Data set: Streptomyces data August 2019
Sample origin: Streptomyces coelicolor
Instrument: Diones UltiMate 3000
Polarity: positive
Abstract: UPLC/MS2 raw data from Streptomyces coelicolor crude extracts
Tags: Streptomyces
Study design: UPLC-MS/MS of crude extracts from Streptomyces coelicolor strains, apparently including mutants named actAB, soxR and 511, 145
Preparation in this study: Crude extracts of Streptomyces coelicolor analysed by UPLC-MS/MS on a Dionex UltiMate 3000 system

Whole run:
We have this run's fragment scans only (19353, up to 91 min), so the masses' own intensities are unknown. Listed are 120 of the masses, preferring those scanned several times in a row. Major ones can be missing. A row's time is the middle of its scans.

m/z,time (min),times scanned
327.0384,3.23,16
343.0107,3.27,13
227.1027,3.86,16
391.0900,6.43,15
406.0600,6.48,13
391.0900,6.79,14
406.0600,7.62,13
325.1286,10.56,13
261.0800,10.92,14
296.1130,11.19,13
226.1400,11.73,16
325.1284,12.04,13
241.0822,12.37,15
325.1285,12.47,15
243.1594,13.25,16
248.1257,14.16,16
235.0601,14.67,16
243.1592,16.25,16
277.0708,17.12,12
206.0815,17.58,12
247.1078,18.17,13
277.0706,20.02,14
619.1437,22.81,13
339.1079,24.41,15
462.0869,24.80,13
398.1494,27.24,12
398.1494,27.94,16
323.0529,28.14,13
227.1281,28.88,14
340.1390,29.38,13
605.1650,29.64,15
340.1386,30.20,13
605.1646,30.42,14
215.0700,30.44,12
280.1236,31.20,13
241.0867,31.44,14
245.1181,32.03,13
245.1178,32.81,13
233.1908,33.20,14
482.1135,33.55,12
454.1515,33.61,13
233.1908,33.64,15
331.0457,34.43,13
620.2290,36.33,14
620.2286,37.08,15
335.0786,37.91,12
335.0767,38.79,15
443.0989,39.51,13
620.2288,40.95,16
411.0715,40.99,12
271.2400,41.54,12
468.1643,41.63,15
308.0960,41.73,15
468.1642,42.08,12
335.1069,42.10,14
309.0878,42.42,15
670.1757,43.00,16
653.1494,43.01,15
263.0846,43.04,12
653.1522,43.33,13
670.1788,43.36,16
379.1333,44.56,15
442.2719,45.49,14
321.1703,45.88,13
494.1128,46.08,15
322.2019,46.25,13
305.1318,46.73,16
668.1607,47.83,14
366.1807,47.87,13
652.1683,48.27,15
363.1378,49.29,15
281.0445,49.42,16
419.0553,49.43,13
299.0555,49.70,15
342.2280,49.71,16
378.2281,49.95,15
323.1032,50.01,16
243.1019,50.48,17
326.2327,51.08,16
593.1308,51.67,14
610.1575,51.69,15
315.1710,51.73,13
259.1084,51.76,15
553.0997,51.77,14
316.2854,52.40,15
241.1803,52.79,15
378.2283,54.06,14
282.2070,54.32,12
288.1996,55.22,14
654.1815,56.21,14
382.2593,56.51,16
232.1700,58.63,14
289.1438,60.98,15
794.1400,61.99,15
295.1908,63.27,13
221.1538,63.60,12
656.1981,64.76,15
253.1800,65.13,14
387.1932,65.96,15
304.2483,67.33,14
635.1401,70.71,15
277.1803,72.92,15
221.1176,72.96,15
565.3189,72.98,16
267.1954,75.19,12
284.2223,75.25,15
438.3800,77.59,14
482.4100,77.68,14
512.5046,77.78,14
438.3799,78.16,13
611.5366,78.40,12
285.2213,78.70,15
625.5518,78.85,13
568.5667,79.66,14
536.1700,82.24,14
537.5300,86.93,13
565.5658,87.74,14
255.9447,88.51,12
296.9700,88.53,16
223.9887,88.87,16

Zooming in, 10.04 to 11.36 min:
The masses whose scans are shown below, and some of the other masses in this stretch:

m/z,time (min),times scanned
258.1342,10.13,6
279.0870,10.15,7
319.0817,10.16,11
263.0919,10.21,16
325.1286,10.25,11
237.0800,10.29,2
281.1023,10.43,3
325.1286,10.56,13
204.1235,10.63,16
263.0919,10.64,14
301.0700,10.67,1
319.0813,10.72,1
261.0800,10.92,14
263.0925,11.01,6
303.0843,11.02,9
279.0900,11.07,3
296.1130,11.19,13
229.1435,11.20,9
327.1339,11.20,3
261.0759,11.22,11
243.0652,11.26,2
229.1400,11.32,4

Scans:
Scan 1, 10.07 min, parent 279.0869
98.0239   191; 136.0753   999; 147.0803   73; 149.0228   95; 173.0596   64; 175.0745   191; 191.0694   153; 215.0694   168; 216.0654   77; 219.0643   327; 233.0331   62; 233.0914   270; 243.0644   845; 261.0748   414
Ion C14H15O6+, likely [M+H]+ of C14H14O6; structure open. (p = 0.91)

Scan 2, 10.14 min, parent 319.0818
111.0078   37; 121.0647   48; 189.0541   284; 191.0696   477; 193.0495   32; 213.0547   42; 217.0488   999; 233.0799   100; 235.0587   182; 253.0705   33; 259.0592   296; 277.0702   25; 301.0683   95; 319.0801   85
[M+H]+ of C16H14O7; probably Octoketide 4b, Cc1cc(O)cc2c1C(=O)CC(O)(Cc1cc(=O)cc(O)o1)O2 or a near isomer. (p = 0.80).
Ranked candidates for C16H14O7 [M+H]+:
Octoketide 4b, Cc1cc(O)cc2c1C(=O)CC(O)(Cc1cc(=O)cc(O)o1)O2, p=0.47
CC1(O)CC(=O)c2c(Cc3cc(O)cc(=O)o3)cc(O)cc2O1, p=0.04
other, p=0.49

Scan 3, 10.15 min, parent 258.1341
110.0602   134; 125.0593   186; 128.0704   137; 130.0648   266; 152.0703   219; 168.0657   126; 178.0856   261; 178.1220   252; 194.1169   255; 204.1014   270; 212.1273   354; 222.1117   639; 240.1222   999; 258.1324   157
Ion C12H20NO5+, likely [M+H]+ of C12H19NO5; structure open. (p = 0.95)

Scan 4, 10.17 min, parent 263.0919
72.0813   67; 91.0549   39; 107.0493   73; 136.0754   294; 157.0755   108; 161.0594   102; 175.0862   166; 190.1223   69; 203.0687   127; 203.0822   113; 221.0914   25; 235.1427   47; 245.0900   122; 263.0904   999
Tentative composition C14H15O5+. The call may need more than this one scan.

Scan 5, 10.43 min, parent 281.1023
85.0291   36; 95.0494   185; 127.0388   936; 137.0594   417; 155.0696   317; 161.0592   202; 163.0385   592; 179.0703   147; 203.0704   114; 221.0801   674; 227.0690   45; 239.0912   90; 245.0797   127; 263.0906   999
Ion C14H17O6+, likely [M+H]+ of C14H16O6; structure open. (p = 0.97).
Ranked candidates for C14H16O6 [M+H]+:
6-(5-acetyl-4-hydroxy-6-oxopyran-2-yl)hept-2-enoic acid, CC(=O)c1c(O)cc(C(C)CCC=CC(=O)O)oc1=O, p=0.13
tetradec-7-ene-2,4,6,9,11,13-hexone, CC(=O)CC(=O)CC(=O)C=CC(=O)CC(=O)CC(C)=O, p=0.09
other, p=0.78

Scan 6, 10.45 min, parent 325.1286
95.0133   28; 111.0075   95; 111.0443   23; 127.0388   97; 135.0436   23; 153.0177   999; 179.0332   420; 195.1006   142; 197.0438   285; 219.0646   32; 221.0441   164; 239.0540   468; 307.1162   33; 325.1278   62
Ion C16H21O7+, likely [M+H]+ of C16H20O7; structure open. (p = 0.86)

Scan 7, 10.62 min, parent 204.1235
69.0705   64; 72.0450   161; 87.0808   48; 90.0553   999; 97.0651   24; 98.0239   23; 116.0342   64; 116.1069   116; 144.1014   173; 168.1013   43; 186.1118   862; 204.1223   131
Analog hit: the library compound | CCCCC(=O)NCCC(=O)O | [M+H]+ | delta +30.0106 | +CH2O. Likely C9H17NO4, observed as [M+H]+. Treat the relationship as a lead only.

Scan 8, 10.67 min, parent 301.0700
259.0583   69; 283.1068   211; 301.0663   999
The ion is C14H14NaO6+. Another ion of the same compound would help confirm this.

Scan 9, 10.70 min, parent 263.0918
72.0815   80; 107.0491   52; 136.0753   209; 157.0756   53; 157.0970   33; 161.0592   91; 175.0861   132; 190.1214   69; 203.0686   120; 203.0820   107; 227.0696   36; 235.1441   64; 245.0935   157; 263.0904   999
Tentative composition C14H15O5+. The call may need more than this one scan.

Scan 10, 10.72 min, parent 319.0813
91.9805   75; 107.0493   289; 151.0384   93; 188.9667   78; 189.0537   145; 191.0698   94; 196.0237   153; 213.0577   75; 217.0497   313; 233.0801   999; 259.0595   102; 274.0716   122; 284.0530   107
Tentative composition C16H15O7+. (p = 0.82)

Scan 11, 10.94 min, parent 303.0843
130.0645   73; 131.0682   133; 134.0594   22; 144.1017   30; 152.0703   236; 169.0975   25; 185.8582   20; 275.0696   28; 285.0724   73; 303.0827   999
The ion is C14H16NaO6+. Another ion of the same compound would help confirm this.

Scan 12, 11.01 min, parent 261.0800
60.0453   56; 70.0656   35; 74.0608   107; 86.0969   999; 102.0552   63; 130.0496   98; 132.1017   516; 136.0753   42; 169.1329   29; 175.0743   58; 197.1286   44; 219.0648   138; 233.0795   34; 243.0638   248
No annotation.

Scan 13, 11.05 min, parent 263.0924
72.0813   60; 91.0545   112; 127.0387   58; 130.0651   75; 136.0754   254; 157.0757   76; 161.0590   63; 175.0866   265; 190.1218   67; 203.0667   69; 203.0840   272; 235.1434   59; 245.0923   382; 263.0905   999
Tentative composition C14H15O5+. Another ion of the same compound would help confirm this. Some main peaks are unassigned, so the spectrum may be mixed.

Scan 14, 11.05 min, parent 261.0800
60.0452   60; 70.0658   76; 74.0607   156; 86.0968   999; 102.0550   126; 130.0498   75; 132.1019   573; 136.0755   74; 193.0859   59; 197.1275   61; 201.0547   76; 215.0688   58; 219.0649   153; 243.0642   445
By mass alone: 70.0658 C4H8N+, 60.0452 C2H6NO+.

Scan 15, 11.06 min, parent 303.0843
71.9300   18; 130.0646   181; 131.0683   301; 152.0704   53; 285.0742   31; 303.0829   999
The ion is C14H16NaO6+. Another ion of the same compound would help confirm this.

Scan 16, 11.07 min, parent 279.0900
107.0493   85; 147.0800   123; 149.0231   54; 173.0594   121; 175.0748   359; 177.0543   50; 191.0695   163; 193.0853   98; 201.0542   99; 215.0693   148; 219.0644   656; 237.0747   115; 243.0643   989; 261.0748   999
Reads as calcium adduct ion (CaC13H19O4+). (p = 0.60)

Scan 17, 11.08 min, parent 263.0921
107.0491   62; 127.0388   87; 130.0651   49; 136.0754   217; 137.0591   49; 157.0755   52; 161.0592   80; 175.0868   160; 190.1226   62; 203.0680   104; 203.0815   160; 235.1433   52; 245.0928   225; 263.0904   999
The ion is C14H15O5+. Another ion of the same compound would help confirm this.

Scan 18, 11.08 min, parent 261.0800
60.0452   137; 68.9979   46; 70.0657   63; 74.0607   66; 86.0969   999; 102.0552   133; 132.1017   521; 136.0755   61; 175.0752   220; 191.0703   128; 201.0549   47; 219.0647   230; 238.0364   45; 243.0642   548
By mass alone: 70.0657 C4H8N+, 60.0452 C2H6NO+.

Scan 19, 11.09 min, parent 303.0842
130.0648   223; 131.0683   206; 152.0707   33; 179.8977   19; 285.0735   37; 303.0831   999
The ion is C14H16NaO6+. Another ion of the same compound would help confirm this.

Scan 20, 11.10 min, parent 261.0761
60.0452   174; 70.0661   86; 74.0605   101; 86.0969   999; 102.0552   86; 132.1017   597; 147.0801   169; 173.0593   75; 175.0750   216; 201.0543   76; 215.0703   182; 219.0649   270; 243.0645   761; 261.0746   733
Neutral losses: H2O to 243.0645, C2H2O to 219.0649, CH2O2 to 215.0703, C3H2O3 to 175.0750. By mass alone: 102.0552 C4H8NO2+, 86.0969 C5H12N+, 74.0605 C3H8NO+.

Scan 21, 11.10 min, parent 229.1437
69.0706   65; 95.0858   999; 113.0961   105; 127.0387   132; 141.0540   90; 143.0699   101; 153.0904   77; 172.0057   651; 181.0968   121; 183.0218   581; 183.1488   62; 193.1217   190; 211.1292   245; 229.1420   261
Ion C12H21O4+, likely [M+H]+ of C12H20O4; structure open.

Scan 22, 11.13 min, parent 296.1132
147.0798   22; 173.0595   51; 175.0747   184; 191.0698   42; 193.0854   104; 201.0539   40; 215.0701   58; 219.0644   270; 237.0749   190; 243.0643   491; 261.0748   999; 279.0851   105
The ion is C14H18NO6+. (p = 1.00)

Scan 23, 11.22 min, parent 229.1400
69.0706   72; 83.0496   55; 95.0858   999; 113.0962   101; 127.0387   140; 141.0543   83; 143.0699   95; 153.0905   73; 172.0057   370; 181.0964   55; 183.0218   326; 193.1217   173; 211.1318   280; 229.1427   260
Unassigned.

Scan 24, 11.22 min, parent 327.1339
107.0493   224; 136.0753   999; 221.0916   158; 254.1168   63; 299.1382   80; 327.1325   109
Tentatively O=C1NC(Cc2ccc(O)cc2)C(=O)NC1Cc1ccc(O)cc1 or a related isomer (C18H18N2O4, [M+H]+). (p = 0.53). Class: Carboxylic acids and derivatives.
Ranked candidates for C18H18N2O4 [M+H]+:
O=C1NC(Cc2ccc(O)cc2)C(=O)NC1Cc1ccc(O)cc1, p=0.46
other, p=0.54

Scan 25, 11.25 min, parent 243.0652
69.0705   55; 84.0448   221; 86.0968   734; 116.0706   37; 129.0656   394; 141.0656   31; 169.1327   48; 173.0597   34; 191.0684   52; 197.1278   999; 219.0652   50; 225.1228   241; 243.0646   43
By mass alone: 129.0656 C5H9N2O2+, 86.0968 C5H12N+, 84.0448 C4H6NO+, 69.0705 C5H9+.

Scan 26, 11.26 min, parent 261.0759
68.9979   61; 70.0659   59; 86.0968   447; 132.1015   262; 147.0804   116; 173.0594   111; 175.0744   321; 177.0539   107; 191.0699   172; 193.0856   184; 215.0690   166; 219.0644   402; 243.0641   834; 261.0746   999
Neutral losses: H2O to 243.0641, C2H2O to 219.0644, CH2O2 to 215.0690, C3H2O3 to 175.0744. By mass alone: 86.0968 C5H12N+, 70.0659 C4H8N+.

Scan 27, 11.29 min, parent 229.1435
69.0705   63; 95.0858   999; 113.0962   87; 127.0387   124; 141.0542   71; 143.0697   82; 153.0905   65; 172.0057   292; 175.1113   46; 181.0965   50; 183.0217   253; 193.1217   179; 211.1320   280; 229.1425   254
Ion C12H21O4+, likely [M+H]+ of C12H20O4; structure open. (p = 0.95)

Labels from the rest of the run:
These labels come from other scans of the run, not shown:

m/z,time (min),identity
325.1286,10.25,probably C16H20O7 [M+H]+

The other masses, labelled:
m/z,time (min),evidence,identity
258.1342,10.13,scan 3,probably C12H19NO5 [M+H]+
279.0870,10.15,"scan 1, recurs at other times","probably C14H14O6 [M+H]+ (perhaps background, or a peak's tail)"
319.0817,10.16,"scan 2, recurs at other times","likely Octoketide 4b or an isomer, C16H14O7 [M+H]+ (perhaps background, or a peak's tail)"
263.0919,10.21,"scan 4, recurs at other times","tentatively C14H15O5+ (perhaps background, or a peak's tail)"
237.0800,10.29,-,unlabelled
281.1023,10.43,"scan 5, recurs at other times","probably C14H16O6 [M+H]+ (perhaps background, or a peak's tail)"
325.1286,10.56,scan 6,probably C16H20O7 [M+H]+
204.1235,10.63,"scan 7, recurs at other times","probably C9H17NO4 [M+H]+ (perhaps background, or a peak's tail)"
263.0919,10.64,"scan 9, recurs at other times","tentatively C14H15O5+ (perhaps background, or a peak's tail)"
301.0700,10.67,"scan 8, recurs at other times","probably C14H14NaO6+ (perhaps background, or a peak's tail)"
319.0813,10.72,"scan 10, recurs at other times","tentatively C16H15O7+ (perhaps background, or a peak's tail)"
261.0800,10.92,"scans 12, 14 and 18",unlabelled
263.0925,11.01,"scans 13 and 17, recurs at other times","tentatively C14H15O5+ (the spectrum may be mixed) (perhaps background, or a peak's tail)"
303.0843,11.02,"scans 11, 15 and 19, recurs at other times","probably C14H16NaO6+ (perhaps background, or a peak's tail)"
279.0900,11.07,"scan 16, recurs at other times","probably a calcium adduct ion (perhaps background, or a peak's tail)"
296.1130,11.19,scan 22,C14H18NO6+
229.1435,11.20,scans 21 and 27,probably C12H20O4 [M+H]+
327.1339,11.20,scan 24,"tentatively O=C1NC(Cc2ccc(O)cc2)C(=O)NC1Cc1ccc(O)cc1 or an isomer, C18H18N2O4 [M+H]+"
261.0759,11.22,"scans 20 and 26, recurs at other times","unlabelled (perhaps background, or a peak's tail)"
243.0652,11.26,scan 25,unlabelled
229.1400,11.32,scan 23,unlabelled